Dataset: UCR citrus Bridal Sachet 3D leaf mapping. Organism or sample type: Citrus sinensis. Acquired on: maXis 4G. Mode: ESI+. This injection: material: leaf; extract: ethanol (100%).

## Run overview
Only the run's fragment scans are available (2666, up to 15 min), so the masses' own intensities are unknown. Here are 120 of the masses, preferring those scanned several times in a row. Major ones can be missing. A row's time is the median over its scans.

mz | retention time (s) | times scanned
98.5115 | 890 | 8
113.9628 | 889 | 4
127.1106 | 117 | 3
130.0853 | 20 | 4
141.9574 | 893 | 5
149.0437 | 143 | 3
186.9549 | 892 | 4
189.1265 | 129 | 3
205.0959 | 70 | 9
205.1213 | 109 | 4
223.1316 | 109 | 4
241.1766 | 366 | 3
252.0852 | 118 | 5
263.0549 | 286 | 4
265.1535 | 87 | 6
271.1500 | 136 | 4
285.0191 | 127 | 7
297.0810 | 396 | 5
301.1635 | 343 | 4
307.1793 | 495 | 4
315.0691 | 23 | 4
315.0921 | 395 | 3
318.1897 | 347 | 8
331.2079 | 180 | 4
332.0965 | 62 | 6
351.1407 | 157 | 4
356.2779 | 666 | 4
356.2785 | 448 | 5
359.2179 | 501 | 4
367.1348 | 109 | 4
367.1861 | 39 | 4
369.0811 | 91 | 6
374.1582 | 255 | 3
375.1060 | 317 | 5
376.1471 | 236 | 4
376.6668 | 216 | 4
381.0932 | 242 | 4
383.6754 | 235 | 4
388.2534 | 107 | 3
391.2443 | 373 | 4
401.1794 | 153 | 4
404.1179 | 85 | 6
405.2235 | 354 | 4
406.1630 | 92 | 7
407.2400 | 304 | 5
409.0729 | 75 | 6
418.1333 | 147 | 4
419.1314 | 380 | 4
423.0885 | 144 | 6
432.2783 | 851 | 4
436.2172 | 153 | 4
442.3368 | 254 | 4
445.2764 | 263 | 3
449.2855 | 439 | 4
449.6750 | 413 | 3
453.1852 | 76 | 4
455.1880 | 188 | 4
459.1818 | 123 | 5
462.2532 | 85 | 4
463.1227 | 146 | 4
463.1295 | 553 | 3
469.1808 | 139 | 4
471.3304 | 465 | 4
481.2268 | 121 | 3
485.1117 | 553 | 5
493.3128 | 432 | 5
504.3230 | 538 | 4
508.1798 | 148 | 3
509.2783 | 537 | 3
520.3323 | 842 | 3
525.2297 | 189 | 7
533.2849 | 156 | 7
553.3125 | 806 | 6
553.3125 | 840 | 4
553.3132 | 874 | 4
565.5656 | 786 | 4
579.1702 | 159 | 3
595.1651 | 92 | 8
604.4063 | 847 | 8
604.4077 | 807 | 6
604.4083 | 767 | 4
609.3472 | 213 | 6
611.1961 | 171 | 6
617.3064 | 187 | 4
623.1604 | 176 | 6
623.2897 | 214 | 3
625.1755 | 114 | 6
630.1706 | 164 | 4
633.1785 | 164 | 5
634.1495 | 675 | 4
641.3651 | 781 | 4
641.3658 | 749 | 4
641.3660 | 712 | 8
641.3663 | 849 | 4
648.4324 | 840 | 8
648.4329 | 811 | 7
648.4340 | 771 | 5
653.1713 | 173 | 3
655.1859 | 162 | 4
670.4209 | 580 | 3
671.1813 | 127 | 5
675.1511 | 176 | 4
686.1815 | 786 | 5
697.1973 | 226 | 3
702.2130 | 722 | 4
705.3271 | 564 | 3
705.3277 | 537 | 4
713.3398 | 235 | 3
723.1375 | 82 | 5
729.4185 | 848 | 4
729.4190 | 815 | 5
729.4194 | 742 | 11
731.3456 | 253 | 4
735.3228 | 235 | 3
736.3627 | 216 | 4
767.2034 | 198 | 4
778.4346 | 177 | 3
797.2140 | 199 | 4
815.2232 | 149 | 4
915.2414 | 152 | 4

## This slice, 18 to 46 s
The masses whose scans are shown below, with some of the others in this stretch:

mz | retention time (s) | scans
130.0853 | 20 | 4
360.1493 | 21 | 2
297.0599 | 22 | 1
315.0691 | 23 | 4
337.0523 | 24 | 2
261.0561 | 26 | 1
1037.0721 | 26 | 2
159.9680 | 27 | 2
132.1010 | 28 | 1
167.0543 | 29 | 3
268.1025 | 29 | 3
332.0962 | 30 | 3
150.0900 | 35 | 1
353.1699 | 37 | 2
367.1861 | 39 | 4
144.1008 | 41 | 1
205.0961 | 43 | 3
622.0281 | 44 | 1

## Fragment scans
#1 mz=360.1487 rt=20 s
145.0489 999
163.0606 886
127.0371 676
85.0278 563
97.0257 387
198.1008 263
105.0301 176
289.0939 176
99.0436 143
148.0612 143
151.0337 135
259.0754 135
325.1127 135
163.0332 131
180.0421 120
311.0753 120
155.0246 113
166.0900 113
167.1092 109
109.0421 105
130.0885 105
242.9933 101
Ion formula C12H26NO11+; adduct and structure open. (p = 1.00). Class: Organooxygen compounds.
Annotated peaks:
m/z 325.1127 C12H21O10+
m/z 289.0939 C12H17O8+
m/z 163.0606 C6H11O5+
m/z 145.0489 C6H9O4+
m/z 127.0371 C6H7O3+
m/z 99.0436 C5H7O2+
m/z 85.0278 C4H5O2+

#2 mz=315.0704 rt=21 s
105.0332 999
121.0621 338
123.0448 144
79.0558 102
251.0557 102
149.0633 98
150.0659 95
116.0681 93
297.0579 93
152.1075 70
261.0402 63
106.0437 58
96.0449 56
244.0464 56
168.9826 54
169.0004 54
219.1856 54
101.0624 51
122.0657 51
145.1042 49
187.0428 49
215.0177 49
Tentative composition C14H11N4O5+. This scan alone may not settle the call. (p = 0.70).
Annotated peaks:
m/z 297.0579 C14H9N4O4+
m/z 251.0557 C13H7N4O2+
m/z 123.0448 C7H7O2+
m/z 105.0332 C7H5O+
m/z 96.0449 C5H6NO+

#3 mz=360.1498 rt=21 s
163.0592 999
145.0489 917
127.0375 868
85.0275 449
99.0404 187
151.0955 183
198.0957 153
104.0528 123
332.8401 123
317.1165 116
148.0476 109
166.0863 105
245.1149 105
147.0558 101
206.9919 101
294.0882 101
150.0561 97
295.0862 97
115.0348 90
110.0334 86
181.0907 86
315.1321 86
Ion C12H26NO11+, likely [M+NH4]+ of C12H22O11; structure open. (p = 0.73).
Annotated peaks:
m/z 198.0957 C6H16NO6+
m/z 166.0863 C9H12NO2+
m/z 163.0592 C6H11O5+
m/z 151.0955 C6H15O4+
m/z 150.0561 C8H8NO2+
m/z 145.0489 C6H9O4+
m/z 127.0375 C6H7O3+
m/z 85.0275 C4H5O2+

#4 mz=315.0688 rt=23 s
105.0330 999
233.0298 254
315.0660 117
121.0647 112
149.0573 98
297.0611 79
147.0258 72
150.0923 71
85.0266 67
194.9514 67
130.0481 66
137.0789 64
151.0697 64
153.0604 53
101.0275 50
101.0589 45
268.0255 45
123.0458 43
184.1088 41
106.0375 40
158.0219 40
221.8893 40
Tentative composition C14H11N4O5+. This scan alone may not settle the call. (p = 0.51).
Annotated peaks:
m/z 297.0611 C14H9N4O4+
m/z 233.0298 C9H5N4O4+
m/z 105.0330 C7H5O+

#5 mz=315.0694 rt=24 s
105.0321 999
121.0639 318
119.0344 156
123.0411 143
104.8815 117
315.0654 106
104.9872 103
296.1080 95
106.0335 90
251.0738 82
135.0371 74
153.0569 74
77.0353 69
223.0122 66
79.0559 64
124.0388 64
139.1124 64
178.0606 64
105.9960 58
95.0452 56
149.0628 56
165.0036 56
Tentative composition C14H11N4O5+. This scan alone may not settle the call. (p = 0.60).
Annotated peaks:
m/z 178.0606 C8H8N3O2+
m/z 124.0388 C6H6NO2+
m/z 105.0321 C7H5O+

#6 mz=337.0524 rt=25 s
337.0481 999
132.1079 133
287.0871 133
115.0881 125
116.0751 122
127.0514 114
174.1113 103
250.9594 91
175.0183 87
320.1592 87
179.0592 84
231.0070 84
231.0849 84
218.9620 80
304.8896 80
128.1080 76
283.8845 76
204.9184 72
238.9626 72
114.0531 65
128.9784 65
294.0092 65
Tentative composition C13H14NaO9+. This ion alone may not settle the call.

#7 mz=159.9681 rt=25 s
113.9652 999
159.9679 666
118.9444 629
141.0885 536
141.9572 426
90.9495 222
Likely inorganic or metal-containing ion. This scan alone may not settle the call. (p = 0.72)

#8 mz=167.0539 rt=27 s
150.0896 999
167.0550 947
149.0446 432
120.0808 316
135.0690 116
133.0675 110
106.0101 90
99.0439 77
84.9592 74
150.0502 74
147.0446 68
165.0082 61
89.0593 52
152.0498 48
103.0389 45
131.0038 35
Neutral losses: H2O to 149.0446, H2S to 133.0675. Low-mass fragments fit 89.0593 C4H9O2+. No confident formula. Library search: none.

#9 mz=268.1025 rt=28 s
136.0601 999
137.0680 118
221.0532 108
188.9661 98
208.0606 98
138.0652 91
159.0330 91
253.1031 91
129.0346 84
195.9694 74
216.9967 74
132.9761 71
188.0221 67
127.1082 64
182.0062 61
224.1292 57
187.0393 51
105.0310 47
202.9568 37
Neutral losses: C5H8O4 to 136.0601. No confident formula. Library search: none.

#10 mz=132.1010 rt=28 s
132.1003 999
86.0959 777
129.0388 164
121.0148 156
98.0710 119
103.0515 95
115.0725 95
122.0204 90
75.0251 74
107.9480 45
Ion C6H14NO2+, likely [M+H]+ of C6H13NO2; structure open. (p = 0.97).
Annotated peaks:
m/z 132.1003 C6H14NO2+ (precursor)
m/z 86.0959 C5H12N+
Ranked candidates for C6H13NO2 [M+H]+:
Leucine, CC(C)CC(N)C(=O)O, p=0.19
Isoleucine, CCC(C)C(N)C(=O)O, p=0.05
other, p=0.76

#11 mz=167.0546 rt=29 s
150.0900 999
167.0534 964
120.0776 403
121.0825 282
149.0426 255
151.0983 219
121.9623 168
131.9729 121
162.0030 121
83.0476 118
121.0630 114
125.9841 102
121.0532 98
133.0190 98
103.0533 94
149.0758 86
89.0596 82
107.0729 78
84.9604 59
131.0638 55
Tentative composition C5H11O6+. This scan alone may not settle the call. Much of the strong signal is not assigned to this ion.

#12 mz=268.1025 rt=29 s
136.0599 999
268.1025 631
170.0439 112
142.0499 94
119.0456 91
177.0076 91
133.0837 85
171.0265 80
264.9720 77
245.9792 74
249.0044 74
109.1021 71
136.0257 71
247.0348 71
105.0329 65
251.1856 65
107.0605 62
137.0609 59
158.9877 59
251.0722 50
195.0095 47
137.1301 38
Ion C10H14N5O4+, likely [M+H]+ of C10H13N5O4; structure open. (p = 0.76).
Annotated peaks:
m/z 268.1025 C10H14N5O4+ (precursor)
m/z 142.0499 C6H8NO3+
m/z 119.0456 C3H7N2O3+
m/z 107.0605 C6H7N2+
m/z 105.0329 C7H5O+
Ranked candidates for C10H13N5O4 [M+H]+:
Adenosine, Nc1ncnc2c1ncn2C1OC(CO)C(O)C1O, p=0.21
2-(6-aminopurin-9-yl)-5-methoxyoxolane-3,4-diol, COC1OC(n2cnc3c(N)ncnc32)C(O)C1O, p=0.04
2-(hydroxymethyl)-5-(2-imino-1H-purin-9-yl)oxolane-3,4-diol, N=c1nc2c(c[nH]1)ncn2C1OC(CO)C(O)C1O, p=0.03
other, p=0.72

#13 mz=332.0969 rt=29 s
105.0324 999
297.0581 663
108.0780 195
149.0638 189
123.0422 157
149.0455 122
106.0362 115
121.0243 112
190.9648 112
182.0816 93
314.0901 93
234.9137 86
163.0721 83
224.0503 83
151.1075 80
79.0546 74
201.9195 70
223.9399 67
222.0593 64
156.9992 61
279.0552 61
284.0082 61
Ion C13H18NO9+, likely [M+NH4]+ of C13H14O9; structure open. This scan alone may not settle the call. (p = 0.93).
Annotated peaks:
m/z 297.0581 C13H13O8+
m/z 222.0593 C7H12NO7+
m/z 182.0816 C9H12NO3+
m/z 149.0455 C5H9O5+
m/z 123.0422 C7H7O2+
m/z 105.0324 C7H5O+
m/z 79.0546 C6H7+
Ranked candidates for C13H14O9 [M+NH4]+:
2-benzoyloxy-3,4,5-trihydroxyhexanedioic acid, O=C(OC(C(=O)O)C(O)C(O)C(O)C(=O)O)c1ccccc1, p=0.45
O=C(OC(C(O)C(=O)O)C(O)C(O)C(=O)O)c1ccccc1 (in silico), p=0.04
other, p=0.51

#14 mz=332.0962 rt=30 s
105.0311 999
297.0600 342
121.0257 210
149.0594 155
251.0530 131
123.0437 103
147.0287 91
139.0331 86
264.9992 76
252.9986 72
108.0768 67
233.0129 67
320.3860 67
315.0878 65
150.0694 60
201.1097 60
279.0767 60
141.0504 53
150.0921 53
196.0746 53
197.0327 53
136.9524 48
Ion formula C13H18NO9+; adduct and structure open. This scan alone may not settle the call. Much of the strong signal is not assigned to this ion.

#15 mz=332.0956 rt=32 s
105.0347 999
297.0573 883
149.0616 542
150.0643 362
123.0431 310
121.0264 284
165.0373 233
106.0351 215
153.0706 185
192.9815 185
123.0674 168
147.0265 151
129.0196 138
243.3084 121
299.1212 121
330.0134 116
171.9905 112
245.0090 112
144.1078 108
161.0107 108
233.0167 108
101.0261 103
Ion C13H18NO9+, likely [M+NH4]+ of C13H14O9; structure open. This scan alone may not settle the call. (p = 0.92).
Annotated peaks:
m/z 297.0573 C13H13O8+
m/z 165.0373 C5H9O6+
m/z 153.0706 C12H9+
m/z 147.0265 C5H7O5+
m/z 123.0431 C7H7O2+
m/z 121.0264 C7H5O2+
m/z 105.0347 C7H5O+
Ranked candidates for C13H14O9 [M+NH4]+:
2-benzoyloxy-3,4,5-trihydroxyhexanedioic acid, O=C(OC(C(=O)O)C(O)C(O)C(O)C(=O)O)c1ccccc1, p=0.45
O=C(OC(C(O)C(=O)O)C(O)C(O)C(=O)O)c1ccccc1 (in silico), p=0.04
other, p=0.51

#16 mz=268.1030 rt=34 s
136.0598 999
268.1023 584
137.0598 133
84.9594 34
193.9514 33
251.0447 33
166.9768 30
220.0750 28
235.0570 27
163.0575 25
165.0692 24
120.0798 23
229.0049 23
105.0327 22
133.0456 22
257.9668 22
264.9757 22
Ion C10H14N5O4+, likely [M+H]+ of C10H13N5O4; structure open. This scan alone may not settle the call. (p = 0.84)

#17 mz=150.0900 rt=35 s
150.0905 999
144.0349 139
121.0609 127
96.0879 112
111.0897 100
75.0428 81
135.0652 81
Tentative composition C9H12NO+. This scan alone may not settle the call.

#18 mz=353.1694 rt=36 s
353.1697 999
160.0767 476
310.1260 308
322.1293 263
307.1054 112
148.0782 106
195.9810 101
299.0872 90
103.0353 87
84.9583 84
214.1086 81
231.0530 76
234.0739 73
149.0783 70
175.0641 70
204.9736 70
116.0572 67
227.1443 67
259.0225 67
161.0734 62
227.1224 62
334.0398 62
Tentative composition C17H25N2O6+. This scan alone may not settle the call. (p = 0.75).
Annotated peaks:
m/z 353.1697 C17H25N2O6+ (precursor)
m/z 322.1293 C16H20NO6+
m/z 310.1260 C15H20NO6+
m/z 234.0739 C12H12NO4+
m/z 227.1443 C16H19O+
m/z 227.1224 C7H19N2O6+
m/z 160.0767 C10H10NO+

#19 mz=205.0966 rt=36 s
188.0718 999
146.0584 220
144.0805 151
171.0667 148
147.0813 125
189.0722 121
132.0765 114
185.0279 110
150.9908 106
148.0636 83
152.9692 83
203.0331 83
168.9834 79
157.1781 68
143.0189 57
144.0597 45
Ion C11H13N2O2+, likely [M+H]+ of C11H12N2O2; structure open. (p = 0.89).
Annotated peaks:
m/z 188.0718 C11H10NO2+
m/z 147.0813 C10H11O+
m/z 146.0584 C9H8NO+
m/z 144.0805 C10H10N+
Ranked candidates for C11H12N2O2 [M+H]+:
Tryptophan, NC(Cc1c[nH]c2ccccc12)C(=O)O, p=0.39
2-(1H-indol-3-ylmethylamino)acetic acid, O=C(O)CNCc1c[nH]c2ccccc12, p=0.03
other, p=0.58

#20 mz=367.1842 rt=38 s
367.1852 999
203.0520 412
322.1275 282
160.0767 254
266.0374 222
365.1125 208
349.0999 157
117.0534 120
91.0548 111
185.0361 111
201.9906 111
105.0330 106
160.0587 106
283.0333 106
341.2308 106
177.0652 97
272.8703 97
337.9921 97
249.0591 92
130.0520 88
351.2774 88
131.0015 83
Ion C18H27N2O6+, likely [M+H]+ of C18H26N2O6; structure open. This scan alone may not settle the call. (p = 0.93).
Annotated peaks:
m/z 367.1852 C18H27N2O6+ (precursor)
m/z 322.1275 C16H20NO6+
m/z 203.0520 C8H11O6+
m/z 177.0652 C9H9N2O2+
m/z 160.0767 C10H10NO+
m/z 160.0587 C6H10NO4+
m/z 117.0534 C5H9O3+
m/z 105.0330 C7H5O+
m/z 91.0548 C7H7+
Ranked candidates for C18H26N2O6 [M+H]+:
CN(C)CCc1c[nH]c2ccc(OC3OC(CO)C(O)C(O)C3O)cc12, p=0.48
CN(C)CCc1c[nH]c2cc(OC3OC(CO)C(O)C(O)C3O)ccc12, p=0.17
other, p=0.35

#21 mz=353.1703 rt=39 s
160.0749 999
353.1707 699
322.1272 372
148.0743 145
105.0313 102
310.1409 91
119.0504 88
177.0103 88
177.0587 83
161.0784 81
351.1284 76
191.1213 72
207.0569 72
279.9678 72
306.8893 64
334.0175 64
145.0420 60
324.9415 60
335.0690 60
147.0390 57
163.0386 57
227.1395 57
[M+H]+ of C17H24N2O6; a weak lead is CNCCc1c[nH]c2ccc(OC3OC(CO)C(O)C(O)C3O)cc12 or something close to it. This scan alone may not settle the call. (p = 0.56).
Annotated peaks:
m/z 353.1707 C17H25N2O6+ (precursor)
m/z 322.1272 C16H20NO6+
m/z 227.1395 C11H19N2O3+
m/z 163.0386 C9H7O3+
m/z 160.0749 C10H10NO+
m/z 148.0743 C9H10NO+
m/z 147.0390 C4H7N2O4+
m/z 119.0504 C8H7O+
m/z 105.0313 C7H5O+

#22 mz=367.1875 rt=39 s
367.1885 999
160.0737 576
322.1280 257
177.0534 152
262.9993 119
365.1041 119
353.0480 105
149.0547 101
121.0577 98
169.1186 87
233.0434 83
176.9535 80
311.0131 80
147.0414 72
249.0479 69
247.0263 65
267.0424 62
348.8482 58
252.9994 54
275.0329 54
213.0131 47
Ion formula C18H27N2O6+; adduct and structure open. This scan alone may not settle the call.

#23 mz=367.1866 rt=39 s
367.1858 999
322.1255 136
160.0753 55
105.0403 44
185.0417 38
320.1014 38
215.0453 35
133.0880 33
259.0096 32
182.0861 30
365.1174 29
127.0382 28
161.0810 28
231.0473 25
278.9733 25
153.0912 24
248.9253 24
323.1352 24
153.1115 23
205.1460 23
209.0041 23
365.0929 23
Ion C18H27N2O6+, likely [M+H]+ of C18H26N2O6; structure open. This scan alone may not settle the call. (p = 0.92).
Annotated peaks:
m/z 367.1858 C18H27N2O6+ (precursor)
m/z 322.1255 C16H20NO6+
m/z 185.0417 C8H9O5+
m/z 161.0810 C7H13O4+
m/z 160.0753 C10H10NO+
m/z 153.0912 C9H13O2+
m/z 127.0382 C6H7O3+
Ranked candidates for C18H26N2O6 [M+H]+:
CN(C)CCc1c[nH]c2ccc(OC3OC(CO)C(O)C(O)C3O)cc12, p=0.48
CN(C)CCc1c[nH]c2cc(OC3OC(CO)C(O)C(O)C3O)ccc12, p=0.17
other, p=0.35

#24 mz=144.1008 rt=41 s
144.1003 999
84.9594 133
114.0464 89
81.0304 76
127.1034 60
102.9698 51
Tentative composition C7H14NO2+. This scan alone may not settle the call.

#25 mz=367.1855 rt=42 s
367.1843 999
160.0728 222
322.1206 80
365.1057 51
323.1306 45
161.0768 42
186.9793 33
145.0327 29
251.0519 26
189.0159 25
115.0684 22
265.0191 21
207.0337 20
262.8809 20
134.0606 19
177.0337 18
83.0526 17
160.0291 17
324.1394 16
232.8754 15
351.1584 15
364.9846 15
Ion formula C18H27N2O6+; adduct and structure open. This scan alone may not settle the call.

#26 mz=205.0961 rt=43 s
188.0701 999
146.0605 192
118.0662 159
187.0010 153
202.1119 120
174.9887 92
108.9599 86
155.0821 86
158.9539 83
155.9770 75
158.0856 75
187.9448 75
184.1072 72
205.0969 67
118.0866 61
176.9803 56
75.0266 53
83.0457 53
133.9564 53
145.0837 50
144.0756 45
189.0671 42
Ion C11H13N2O2+, likely [M+H]+ of C11H12N2O2; structure open. (p = 0.88).
Annotated peaks:
m/z 205.0969 C11H13N2O2+ (precursor)
m/z 189.0671 C10H9N2O2+
m/z 188.0701 C11H10NO2+
m/z 155.0821 C7H11N2O2+
m/z 146.0605 C9H8NO+
m/z 118.0662 C8H8N+
Ranked candidates for C11H12N2O2 [M+H]+:
Tryptophan, NC(Cc1c[nH]c2ccccc12)C(=O)O, p=0.19
2-(1H-indol-3-ylmethylamino)acetic acid, O=C(O)CNCc1c[nH]c2ccccc12, p=0.04
other, p=0.77

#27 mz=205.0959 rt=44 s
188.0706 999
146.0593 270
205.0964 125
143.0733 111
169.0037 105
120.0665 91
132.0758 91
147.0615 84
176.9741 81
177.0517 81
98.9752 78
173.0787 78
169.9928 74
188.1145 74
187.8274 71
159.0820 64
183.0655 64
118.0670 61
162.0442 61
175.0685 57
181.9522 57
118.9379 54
Ion C11H13N2O2+, likely [M+H]+ of C11H12N2O2; structure open. (p = 0.88).
Annotated peaks:
m/z 205.0964 C11H13N2O2+ (precursor)
m/z 188.0706 C11H10NO2+
m/z 146.0593 C9H8NO+
Ranked candidates for C11H12N2O2 [M+H]+:
Tryptophan, NC(Cc1c[nH]c2ccccc12)C(=O)O, p=0.29
other, p=0.71

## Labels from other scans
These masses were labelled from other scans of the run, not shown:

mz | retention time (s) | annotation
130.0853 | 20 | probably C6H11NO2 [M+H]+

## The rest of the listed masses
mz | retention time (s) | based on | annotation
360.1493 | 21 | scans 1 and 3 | probably C12H22O11 [M+NH4]+
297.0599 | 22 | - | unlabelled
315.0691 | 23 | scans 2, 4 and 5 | tentatively C14H11N4O5+
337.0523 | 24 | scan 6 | tentatively C13H14NaO9+
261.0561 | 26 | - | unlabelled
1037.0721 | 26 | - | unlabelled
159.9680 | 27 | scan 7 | probably an inorganic or metal-containing ion
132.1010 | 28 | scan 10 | probably C6H13NO2 [M+H]+
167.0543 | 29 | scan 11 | tentatively C5H11O6+ (the spectrum may be mixed)
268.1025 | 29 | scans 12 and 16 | probably C10H13N5O4 [M+H]+
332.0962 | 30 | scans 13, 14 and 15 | probably C13H14O9 [M+NH4]+
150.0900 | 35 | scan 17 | tentatively C9H12NO+
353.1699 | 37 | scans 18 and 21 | tentatively CNCCc1c[nH]c2ccc(OC3OC(CO)C(O)C(O)C3O)cc12 or an isomer, C17H24N2O6 [M+H]+
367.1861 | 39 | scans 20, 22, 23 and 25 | probably C18H26N2O6 [M+H]+
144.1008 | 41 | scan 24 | tentatively C7H14NO2+
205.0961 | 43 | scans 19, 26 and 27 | probably C11H12N2O2 [M+H]+
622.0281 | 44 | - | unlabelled